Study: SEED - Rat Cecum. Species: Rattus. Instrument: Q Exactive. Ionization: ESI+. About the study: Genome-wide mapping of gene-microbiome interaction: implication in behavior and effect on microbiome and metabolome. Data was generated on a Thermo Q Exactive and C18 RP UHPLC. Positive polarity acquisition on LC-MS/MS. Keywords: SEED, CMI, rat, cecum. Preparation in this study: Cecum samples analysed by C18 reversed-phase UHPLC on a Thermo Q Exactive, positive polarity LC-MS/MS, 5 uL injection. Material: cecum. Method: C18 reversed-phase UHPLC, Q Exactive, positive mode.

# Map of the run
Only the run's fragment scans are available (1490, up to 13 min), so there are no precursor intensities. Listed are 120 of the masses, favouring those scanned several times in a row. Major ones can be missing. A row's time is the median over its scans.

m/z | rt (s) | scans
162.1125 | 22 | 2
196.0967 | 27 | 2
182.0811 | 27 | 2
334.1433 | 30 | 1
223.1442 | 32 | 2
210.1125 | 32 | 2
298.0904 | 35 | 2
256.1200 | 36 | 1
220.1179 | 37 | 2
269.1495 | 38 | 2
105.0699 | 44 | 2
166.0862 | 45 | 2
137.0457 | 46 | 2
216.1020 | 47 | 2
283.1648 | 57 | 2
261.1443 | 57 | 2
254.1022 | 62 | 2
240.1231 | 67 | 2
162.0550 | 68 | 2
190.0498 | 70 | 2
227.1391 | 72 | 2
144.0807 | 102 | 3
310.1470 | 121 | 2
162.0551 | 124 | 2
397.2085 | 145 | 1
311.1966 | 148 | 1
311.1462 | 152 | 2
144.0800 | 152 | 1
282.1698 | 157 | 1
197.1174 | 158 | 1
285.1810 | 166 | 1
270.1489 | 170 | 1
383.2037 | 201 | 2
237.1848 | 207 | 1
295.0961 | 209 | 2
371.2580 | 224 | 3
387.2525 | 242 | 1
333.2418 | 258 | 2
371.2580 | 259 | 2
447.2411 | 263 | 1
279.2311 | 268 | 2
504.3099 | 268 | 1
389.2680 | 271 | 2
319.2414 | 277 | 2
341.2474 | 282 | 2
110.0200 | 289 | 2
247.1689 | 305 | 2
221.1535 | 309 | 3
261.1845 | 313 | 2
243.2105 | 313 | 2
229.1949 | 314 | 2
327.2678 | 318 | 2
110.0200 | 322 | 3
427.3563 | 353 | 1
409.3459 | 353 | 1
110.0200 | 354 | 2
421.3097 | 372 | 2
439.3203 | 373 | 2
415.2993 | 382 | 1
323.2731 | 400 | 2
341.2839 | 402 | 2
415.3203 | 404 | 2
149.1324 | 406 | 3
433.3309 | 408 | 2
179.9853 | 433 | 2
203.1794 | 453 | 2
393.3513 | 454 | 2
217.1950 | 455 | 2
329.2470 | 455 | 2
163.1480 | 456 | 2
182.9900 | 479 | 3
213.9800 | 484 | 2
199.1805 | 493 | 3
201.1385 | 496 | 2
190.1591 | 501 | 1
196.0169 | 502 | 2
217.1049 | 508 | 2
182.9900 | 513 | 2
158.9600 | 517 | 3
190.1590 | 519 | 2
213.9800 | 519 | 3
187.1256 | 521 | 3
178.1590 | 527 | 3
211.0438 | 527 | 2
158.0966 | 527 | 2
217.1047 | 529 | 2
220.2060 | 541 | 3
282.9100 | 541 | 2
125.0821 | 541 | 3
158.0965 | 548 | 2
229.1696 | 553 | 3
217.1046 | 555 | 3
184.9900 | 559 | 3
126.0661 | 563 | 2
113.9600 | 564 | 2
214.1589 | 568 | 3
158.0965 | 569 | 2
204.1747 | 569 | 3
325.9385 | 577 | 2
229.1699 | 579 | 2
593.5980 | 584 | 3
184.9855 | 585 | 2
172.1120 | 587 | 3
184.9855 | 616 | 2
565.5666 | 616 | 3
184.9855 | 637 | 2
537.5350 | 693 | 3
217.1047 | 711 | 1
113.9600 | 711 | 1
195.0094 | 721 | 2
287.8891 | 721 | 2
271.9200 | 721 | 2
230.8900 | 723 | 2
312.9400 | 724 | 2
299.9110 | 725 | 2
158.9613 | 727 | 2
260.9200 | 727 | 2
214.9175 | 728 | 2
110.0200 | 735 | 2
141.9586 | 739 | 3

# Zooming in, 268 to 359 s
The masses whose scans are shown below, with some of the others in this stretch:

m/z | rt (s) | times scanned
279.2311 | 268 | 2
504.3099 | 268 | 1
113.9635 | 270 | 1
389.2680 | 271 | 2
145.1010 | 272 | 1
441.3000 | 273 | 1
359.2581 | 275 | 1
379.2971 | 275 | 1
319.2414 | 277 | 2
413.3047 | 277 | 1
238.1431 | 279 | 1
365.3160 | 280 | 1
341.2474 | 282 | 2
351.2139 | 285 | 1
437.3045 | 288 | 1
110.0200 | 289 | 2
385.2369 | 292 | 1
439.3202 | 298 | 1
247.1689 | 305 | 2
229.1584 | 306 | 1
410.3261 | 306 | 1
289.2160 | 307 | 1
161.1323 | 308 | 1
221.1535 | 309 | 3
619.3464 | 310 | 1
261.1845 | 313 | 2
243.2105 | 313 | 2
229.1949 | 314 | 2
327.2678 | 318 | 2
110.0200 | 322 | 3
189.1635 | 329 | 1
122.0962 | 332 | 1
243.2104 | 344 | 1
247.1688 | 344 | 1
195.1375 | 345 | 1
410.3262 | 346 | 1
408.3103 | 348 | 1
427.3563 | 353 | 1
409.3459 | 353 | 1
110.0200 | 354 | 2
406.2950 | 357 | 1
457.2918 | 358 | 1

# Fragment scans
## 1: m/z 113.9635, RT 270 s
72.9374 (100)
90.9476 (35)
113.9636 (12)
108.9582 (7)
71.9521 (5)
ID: Likely iron adduct ion: FeC2H4NO+.

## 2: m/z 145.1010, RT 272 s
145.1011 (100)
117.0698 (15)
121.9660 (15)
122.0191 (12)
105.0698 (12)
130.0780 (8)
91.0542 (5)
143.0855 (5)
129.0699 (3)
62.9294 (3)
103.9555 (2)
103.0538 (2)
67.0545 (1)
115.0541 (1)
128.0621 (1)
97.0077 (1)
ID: Composition C11H13+; not identified further.
Peak formulas, by exact mass: 67.0545 = C5H7+ (C6H6 lost); 91.0542 = C7H7+ (C4H6 lost); 103.0538 = C8H7+ (C3H6 lost); 105.0698 = C8H9+ (C3H4 lost); 115.0541 = C9H7+ (C2H6 lost); 117.0698 = C9H9+ (C2H4 lost); 129.0699 = C10H9+ (CH4 lost); 130.0780 = C10H10+•; 145.1011 = C11H13+ precursor

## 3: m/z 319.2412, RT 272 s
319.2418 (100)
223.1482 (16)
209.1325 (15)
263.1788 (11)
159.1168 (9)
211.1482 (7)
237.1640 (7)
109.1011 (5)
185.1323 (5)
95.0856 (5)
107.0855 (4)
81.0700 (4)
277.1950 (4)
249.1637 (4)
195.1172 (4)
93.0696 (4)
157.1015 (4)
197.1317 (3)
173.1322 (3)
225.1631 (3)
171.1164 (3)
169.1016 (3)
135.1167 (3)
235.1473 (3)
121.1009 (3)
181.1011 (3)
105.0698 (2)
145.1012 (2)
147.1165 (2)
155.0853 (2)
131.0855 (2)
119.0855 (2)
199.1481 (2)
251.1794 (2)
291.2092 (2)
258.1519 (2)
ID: Best ion formula, uncertain: C24H31+.
Peak formulas, by exact mass: 81.0700 = C6H9+; 93.0696 = C7H9+; 95.0856 = C7H11+; 105.0698 = C8H9+; 107.0855 = C8H11+; 109.1011 = C8H13+; 119.0855 = C9H11+; 121.1009 = C9H13+; 131.0855 = C10H11+; 135.1167 = C10H15+; 145.1012 = C11H13+; 147.1165 = C11H15+; 155.0853 = C12H11+; 157.1015 = C12H13+; 159.1168 = C12H15+; 169.1016 = C13H13+; 171.1164 = C13H15+; 173.1322 = C13H17+; 181.1011 = C14H13+; 185.1323 = C14H17+; 195.1172 = C15H15+; 197.1317 = C15H17+; 199.1481 = C15H19+; 209.1325 = C16H17+; 211.1482 = C16H19+; 223.1482 = C17H19+ (C7H12 lost); 225.1631 = C17H21+ (C7H10 lost); 235.1473 = C18H19+ (C6H12 lost); 237.1640 = C18H21+ (C6H10 lost); 249.1637 = C19H21+ (C5H10 lost); 251.1794 = C19H23+ (C5H8 lost); 263.1788 = C20H23+ (C4H8 lost); 277.1950 = C21H25+ (C3H6 lost); 319.2418 = C24H31+ precursor

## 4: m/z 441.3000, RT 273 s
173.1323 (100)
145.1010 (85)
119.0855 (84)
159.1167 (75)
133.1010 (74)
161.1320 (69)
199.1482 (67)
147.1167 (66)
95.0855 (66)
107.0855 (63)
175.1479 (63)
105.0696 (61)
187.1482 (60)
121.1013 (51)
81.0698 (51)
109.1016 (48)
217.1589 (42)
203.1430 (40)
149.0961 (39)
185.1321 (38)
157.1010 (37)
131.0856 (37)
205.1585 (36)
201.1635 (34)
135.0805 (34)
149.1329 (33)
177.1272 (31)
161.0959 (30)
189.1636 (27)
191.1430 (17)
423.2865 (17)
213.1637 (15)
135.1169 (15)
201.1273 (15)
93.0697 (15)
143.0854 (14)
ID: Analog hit: Asiatic Acid | CC1CCC2(C(=O)O)CCC3(C)C(=CCC4C5(C)CC(O)C(O)C(C)(CO)C5CCC43C)C2C1C | [M+H-H2O]+ | delta -30.0470 | -C2H6. That gives C28H41O4+. The formula is firmer than the structure.
Peak formulas, by exact mass: 81.0698 = C6H9+; 93.0697 = C7H9+; 95.0855 = C7H11+; 105.0696 = C8H9+; 107.0855 = C8H11+; 109.1016 = C8H13+; 119.0855 = C9H11+; 121.1013 = C9H13+; 131.0856 = C10H11+; 133.1010 = C10H13+; 135.1169 = C10H15+; 143.0854 = C11H11+; 145.1010 = C11H13+; 147.1167 = C11H15+; 149.1329 = C11H17+; 157.1010 = C12H13+; 159.1167 = C12H15+; 161.0959 = C11H13O+; 161.1320 = C12H17+; 173.1323 = C13H17+; 175.1479 = C13H19+; 185.1321 = C14H17+; 187.1482 = C14H19+; 189.1636 = C14H21+; 191.1430 = C13H19O+; 199.1482 = C15H19+; 201.1635 = C15H21+; 205.1585 = C14H21O+; 213.1637 = C16H21+

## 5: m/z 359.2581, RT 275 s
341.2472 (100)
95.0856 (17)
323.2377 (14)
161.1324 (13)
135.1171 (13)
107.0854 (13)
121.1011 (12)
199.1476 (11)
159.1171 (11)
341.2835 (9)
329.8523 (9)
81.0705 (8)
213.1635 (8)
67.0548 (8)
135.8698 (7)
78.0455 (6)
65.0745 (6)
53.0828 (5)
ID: Composition C23H35O3+; not identified further.
Peak formulas, by exact mass: 67.0548 = C5H7+; 81.0705 = C6H9+; 95.0856 = C7H11+; 107.0854 = C8H11+; 121.1011 = C9H13+; 135.1171 = C10H15+; 159.1171 = C12H15+; 161.1324 = C12H17+; 199.1476 = C15H19+; 213.1635 = C16H21+; 323.2377 = C23H31O+ (2 H2O lost); 341.2472 = C23H33O2+ (H2O lost)

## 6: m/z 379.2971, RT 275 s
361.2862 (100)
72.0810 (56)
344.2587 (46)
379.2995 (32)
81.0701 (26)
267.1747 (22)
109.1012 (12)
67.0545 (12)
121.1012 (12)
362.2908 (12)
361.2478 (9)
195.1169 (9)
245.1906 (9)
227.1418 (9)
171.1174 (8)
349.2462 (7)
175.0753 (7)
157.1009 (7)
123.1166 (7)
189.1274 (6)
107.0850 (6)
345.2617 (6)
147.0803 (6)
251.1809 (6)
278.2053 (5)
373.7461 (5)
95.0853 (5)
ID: Likely formula C22H38N2O3 ([M+H]+, ion C22H39N2O3+).
Peak formulas, by exact mass: 67.0545 = C5H7+; 72.0810 = C4H10N+; 81.0701 = C6H9+; 95.0853 = C7H11+; 107.0850 = C8H11+; 109.1012 = C8H13+; 121.1012 = C9H13+; 123.1166 = C9H15+; 147.0803 = C10H11O+; 157.1009 = C12H13+; 171.1174 = C13H15+; 175.0753 = C11H11O2+; 189.1274 = C13H17O+; 195.1169 = C15H15+; 245.1906 = C17H25O+; 344.2587 = C22H34NO2+ (H2O + NH3 lost); 379.2995 = C22H39N2O3+ precursor

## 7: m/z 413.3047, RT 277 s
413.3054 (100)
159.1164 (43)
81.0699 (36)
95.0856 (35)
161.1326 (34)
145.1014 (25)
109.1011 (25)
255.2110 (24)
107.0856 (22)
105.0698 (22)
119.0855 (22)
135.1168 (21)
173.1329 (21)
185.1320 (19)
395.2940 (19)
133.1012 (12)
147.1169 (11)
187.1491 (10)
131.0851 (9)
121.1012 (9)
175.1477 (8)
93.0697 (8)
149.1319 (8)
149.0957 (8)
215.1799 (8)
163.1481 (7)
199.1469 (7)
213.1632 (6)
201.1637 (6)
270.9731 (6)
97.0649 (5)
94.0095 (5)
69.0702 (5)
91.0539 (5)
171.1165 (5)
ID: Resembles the [M+H]+ spectrum of a known compound (CC(=CCCC(C)C1CCC2(C)C3=CCC4C(C)(C)C(=O)CCC4(C)C3CCC12C)C(=O)O, m/z 455.3520); the precursor differs by -C3H6. That gives C27H40O3 ([M+H]+). The link is tentative.
Peak formulas, by exact mass: 69.0702 = C5H9+; 81.0699 = C6H9+; 91.0539 = C7H7+; 93.0697 = C7H9+; 95.0856 = C7H11+; 105.0698 = C8H9+; 107.0856 = C8H11+; 109.1011 = C8H13+; 119.0855 = C9H11+; 121.1012 = C9H13+; 131.0851 = C10H11+; 133.1012 = C10H13+; 135.1168 = C10H15+; 145.1014 = C11H13+; 147.1169 = C11H15+; 149.0957 = C10H13O+; 149.1319 = C11H17+; 159.1164 = C12H15+; 161.1326 = C12H17+; 163.1481 = C12H19+; 171.1165 = C13H15+; 173.1329 = C13H17+; 175.1477 = C13H19+; 201.1637 = C15H21+; 215.1799 = C16H23+; 395.2940 = C27H39O2+ (H2O lost); 413.3054 = C27H41O3+ precursor

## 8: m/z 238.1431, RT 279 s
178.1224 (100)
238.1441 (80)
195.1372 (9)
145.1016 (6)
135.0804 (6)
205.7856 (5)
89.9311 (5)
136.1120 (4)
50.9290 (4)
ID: Likely formula C13H19NO3 ([M+H]+, ion C13H20NO3+).
Peak formulas, by exact mass: 135.0804 = C9H11O+; 136.1120 = C9H14N+; 145.1016 = C11H13+ (C2H7NO3 lost); 178.1224 = C11H16NO+ (C2H4O2 lost); 195.1372 = C12H19O2+ (HNCO lost); 238.1441 = C13H20NO3+ precursor

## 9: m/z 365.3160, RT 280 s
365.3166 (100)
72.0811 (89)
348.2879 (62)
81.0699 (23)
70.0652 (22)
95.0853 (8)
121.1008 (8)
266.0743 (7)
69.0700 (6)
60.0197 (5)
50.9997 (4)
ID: Tentatively the lipid FA 18:3;O amide of putrescine (C22H40N2O2, [M+H]+).
Peak formulas, by exact mass: 69.0700 = C5H9+; 70.0652 = C4H8N+; 72.0811 = C4H10N+; 81.0699 = C6H9+; 95.0853 = C7H11+; 121.1008 = C9H13+; 365.3166 = C22H41N2O2+ precursor

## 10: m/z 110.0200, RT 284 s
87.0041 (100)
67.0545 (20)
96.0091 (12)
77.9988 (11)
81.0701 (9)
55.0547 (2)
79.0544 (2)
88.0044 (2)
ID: Reads as inorganic or metal-containing ion. This scan alone may not settle the call.

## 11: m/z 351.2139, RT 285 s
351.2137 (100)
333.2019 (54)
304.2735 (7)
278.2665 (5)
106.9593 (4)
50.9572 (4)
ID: Best ion formula, uncertain: C18H32NaO5+.

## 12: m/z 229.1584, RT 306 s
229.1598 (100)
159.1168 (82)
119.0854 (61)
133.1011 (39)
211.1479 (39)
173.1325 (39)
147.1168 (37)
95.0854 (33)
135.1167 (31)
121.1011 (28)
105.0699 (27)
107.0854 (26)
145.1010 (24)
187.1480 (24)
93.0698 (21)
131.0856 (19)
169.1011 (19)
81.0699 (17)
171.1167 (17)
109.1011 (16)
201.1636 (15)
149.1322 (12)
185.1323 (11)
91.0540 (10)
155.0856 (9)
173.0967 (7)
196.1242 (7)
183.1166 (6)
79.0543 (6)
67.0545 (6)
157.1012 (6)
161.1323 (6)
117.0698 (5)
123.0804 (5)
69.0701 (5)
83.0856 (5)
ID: Composition C16H21O+; not identified further.
Peak formulas, by exact mass: 67.0545 = C5H7+; 69.0701 = C5H9+; 79.0543 = C6H7+; 81.0699 = C6H9+; 83.0856 = C6H11+; 91.0540 = C7H7+; 93.0698 = C7H9+; 95.0854 = C7H11+; 105.0699 = C8H9+; 107.0854 = C8H11+; 109.1011 = C8H13+; 117.0698 = C9H9+; 119.0854 = C9H11+; 121.1011 = C9H13+; 123.0804 = C8H11O+; 131.0856 = C10H11+ (C6H10O lost); 133.1011 = C10H13+ (C6H8O lost); 135.1167 = C10H15+ (C6H6O lost); 145.1010 = C11H13+ (C5H8O lost); 147.1168 = C11H15+ (C5H6O lost); 149.1322 = C11H17+ (C5H4O lost); 155.0856 = C12H11+ (C4H10O lost); 157.1012 = C12H13+ (C4H8O lost); 159.1168 = C12H15+ (C4H6O lost); 161.1323 = C12H17+ (C4H4O lost); 169.1011 = C13H13+ (C3H8O lost); 171.1167 = C13H15+ (C3H6O lost); 173.0967 = C12H13O+ (C4H8 lost); 173.1325 = C13H17+ (C3H4O lost); 183.1166 = C14H15+ (C2H6O lost); 185.1323 = C14H17+ (C2H4O lost); 187.1480 = C14H19+ (C2H2O lost); 201.1636 = C15H21+ (CO lost); 211.1479 = C16H19+ (H2O lost); 229.1598 = C16H21O+ precursor

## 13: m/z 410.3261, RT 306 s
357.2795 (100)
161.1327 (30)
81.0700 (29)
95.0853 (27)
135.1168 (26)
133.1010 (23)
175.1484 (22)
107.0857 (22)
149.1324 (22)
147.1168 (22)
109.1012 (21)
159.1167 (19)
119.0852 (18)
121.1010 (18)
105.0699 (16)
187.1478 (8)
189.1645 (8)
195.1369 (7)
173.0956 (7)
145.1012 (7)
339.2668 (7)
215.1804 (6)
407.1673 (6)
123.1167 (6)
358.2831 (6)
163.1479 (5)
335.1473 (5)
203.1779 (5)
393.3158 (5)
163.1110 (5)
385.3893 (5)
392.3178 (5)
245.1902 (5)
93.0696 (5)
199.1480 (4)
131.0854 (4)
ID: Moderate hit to ChenoDeoxyCholic acid, CC(CCC(=O)O)C1CCC2C3C(O)CC4CC(O)CCC4(C)C3CCC12C; C24H40O4 as [M+NH4]+. The formula is firmer than the structure.
Peak formulas, by exact mass: 81.0700 = C6H9+; 93.0696 = C7H9+; 95.0853 = C7H11+; 105.0699 = C8H9+; 107.0857 = C8H11+; 109.1012 = C8H13+; 119.0852 = C9H11+; 121.1010 = C9H13+; 123.1167 = C9H15+; 131.0854 = C10H11+; 133.1010 = C10H13+; 135.1168 = C10H15+; 145.1012 = C11H13+; 147.1168 = C11H15+; 149.1324 = C11H17+; 159.1167 = C12H15+; 161.1327 = C12H17+; 163.1479 = C12H19+; 175.1484 = C13H19+; 189.1645 = C14H21+; 195.1369 = C12H19O2+; 339.2668 = C24H35O+; 357.2795 = C24H37O2+ (2 H2O + NH3 lost)

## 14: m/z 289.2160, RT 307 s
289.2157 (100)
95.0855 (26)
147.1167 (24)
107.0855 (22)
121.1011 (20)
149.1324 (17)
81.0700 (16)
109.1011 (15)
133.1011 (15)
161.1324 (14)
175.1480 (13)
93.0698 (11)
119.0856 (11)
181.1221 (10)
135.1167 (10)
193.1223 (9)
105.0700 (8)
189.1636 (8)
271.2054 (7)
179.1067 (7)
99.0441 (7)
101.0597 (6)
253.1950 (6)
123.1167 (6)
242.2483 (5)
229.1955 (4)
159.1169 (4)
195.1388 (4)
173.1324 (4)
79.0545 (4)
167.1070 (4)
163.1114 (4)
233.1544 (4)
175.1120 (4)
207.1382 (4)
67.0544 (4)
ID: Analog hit: ChenoDeoxyCholic acid | CC(CCC(=O)O)C1CCC2C3C(O)CC4CC(O)CCC4(C)C3CCC12C | [M+H-2H2O]+ | delta -68.0626 | -C5H8. That gives C19H29O2+. The formula is firmer than the structure.
Peak formulas, by exact mass: 67.0544 = C5H7+; 79.0545 = C6H7+; 81.0700 = C6H9+; 93.0698 = C7H9+; 95.0855 = C7H11+; 99.0441 = C5H7O2+; 101.0597 = C5H9O2+; 105.0700 = C8H9+; 107.0855 = C8H11+; 109.1011 = C8H13+; 119.0856 = C9H11+; 121.1011 = C9H13+; 123.1167 = C9H15+; 133.1011 = C10H13+; 135.1167 = C10H15+; 147.1167 = C11H15+; 149.1324 = C11H17+; 159.1169 = C12H15+; 161.1324 = C12H17+; 167.1070 = C10H15O2+; 173.1324 = C13H17+; 175.1480 = C13H19+; 179.1067 = C11H15O2+; 181.1221 = C11H17O2+; 189.1636 = C14H21+; 193.1223 = C12H17O2+ (C7H12 lost); 195.1388 = C12H19O2+ (C7H10 lost); 207.1382 = C13H19O2+ (C6H10 lost); 229.1955 = C17H25+ (C2H4O2 lost); 233.1544 = C15H21O2+ (C4H8 lost); 253.1950 = C19H25+ (2 H2O lost); 271.2054 = C19H27O+ (H2O lost); 289.2157 = C19H29O2+ precursor

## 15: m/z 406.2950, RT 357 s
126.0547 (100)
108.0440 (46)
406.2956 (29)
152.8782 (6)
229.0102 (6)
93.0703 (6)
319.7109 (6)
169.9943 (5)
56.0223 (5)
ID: Best ion formula, uncertain: C24H40NO4+.
Peak formulas, by exact mass: 93.0703 = C7H9+; 108.0440 = C6H6NO+; 126.0547 = C6H8NO2+; 406.2956 = C24H40NO4+ precursor
Structure candidates for C24H39NO4 [M+H]+, most likely first: N-(2,5-diheptoxyphenyl)-3-oxobutanamide, CCCCCCCOc1ccc(OCCCCCCC)c(NC(=O)CC(C)=O)c1 0.17; 2-[4-(hexadecanoylamino)phenoxy]acetic acid, CCCCCCCCCCCCCCCC(=O)Nc1ccc(OCC(=O)O)cc1 0.04; Cassaine, CC1C(=CC(=O)OCCN(C)C)CCC2C1C(=O)CC1C(C)(C)C(O)CCC21C 0.03; not listed 0.76

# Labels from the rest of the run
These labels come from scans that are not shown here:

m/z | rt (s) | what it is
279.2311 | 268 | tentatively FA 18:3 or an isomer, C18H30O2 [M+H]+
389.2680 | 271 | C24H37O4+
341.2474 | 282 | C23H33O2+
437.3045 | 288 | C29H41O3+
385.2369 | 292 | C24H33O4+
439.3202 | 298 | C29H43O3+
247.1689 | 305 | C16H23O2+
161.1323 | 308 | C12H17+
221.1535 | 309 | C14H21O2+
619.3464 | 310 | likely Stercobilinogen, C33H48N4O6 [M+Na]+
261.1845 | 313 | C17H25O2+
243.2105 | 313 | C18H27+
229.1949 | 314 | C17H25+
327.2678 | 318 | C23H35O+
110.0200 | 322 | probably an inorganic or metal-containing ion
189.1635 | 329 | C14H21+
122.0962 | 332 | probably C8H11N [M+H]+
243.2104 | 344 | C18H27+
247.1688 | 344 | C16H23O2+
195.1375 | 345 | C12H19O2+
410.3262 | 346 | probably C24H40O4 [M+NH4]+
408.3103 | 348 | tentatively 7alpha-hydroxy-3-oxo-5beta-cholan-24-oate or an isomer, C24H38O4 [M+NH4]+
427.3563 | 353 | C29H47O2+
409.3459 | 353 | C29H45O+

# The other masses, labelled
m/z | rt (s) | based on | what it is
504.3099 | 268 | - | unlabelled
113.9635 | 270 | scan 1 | probably an iron adduct ion
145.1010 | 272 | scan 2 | C11H13+
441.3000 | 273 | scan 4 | C28H41O4+
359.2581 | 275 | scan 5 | C23H35O3+
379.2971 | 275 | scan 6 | probably C22H38N2O3 [M+H]+
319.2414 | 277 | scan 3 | tentatively C24H31+
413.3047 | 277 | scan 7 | probably C27H40O3 [M+H]+
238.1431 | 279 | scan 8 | probably C13H19NO3 [M+H]+
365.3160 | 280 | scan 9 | tentatively FA 18:3;O amide of putrescine, C22H40N2O2 [M+H]+
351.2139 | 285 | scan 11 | tentatively C18H32NaO5+
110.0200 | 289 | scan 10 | probably an inorganic or metal-containing ion
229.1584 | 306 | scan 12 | C16H21O+
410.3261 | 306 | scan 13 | tentatively ChenoDeoxyCholic acid or an isomer, C24H40O4 [M+NH4]+
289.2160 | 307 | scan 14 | C19H29O2+
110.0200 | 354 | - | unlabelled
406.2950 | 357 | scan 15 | tentatively C24H40NO4+
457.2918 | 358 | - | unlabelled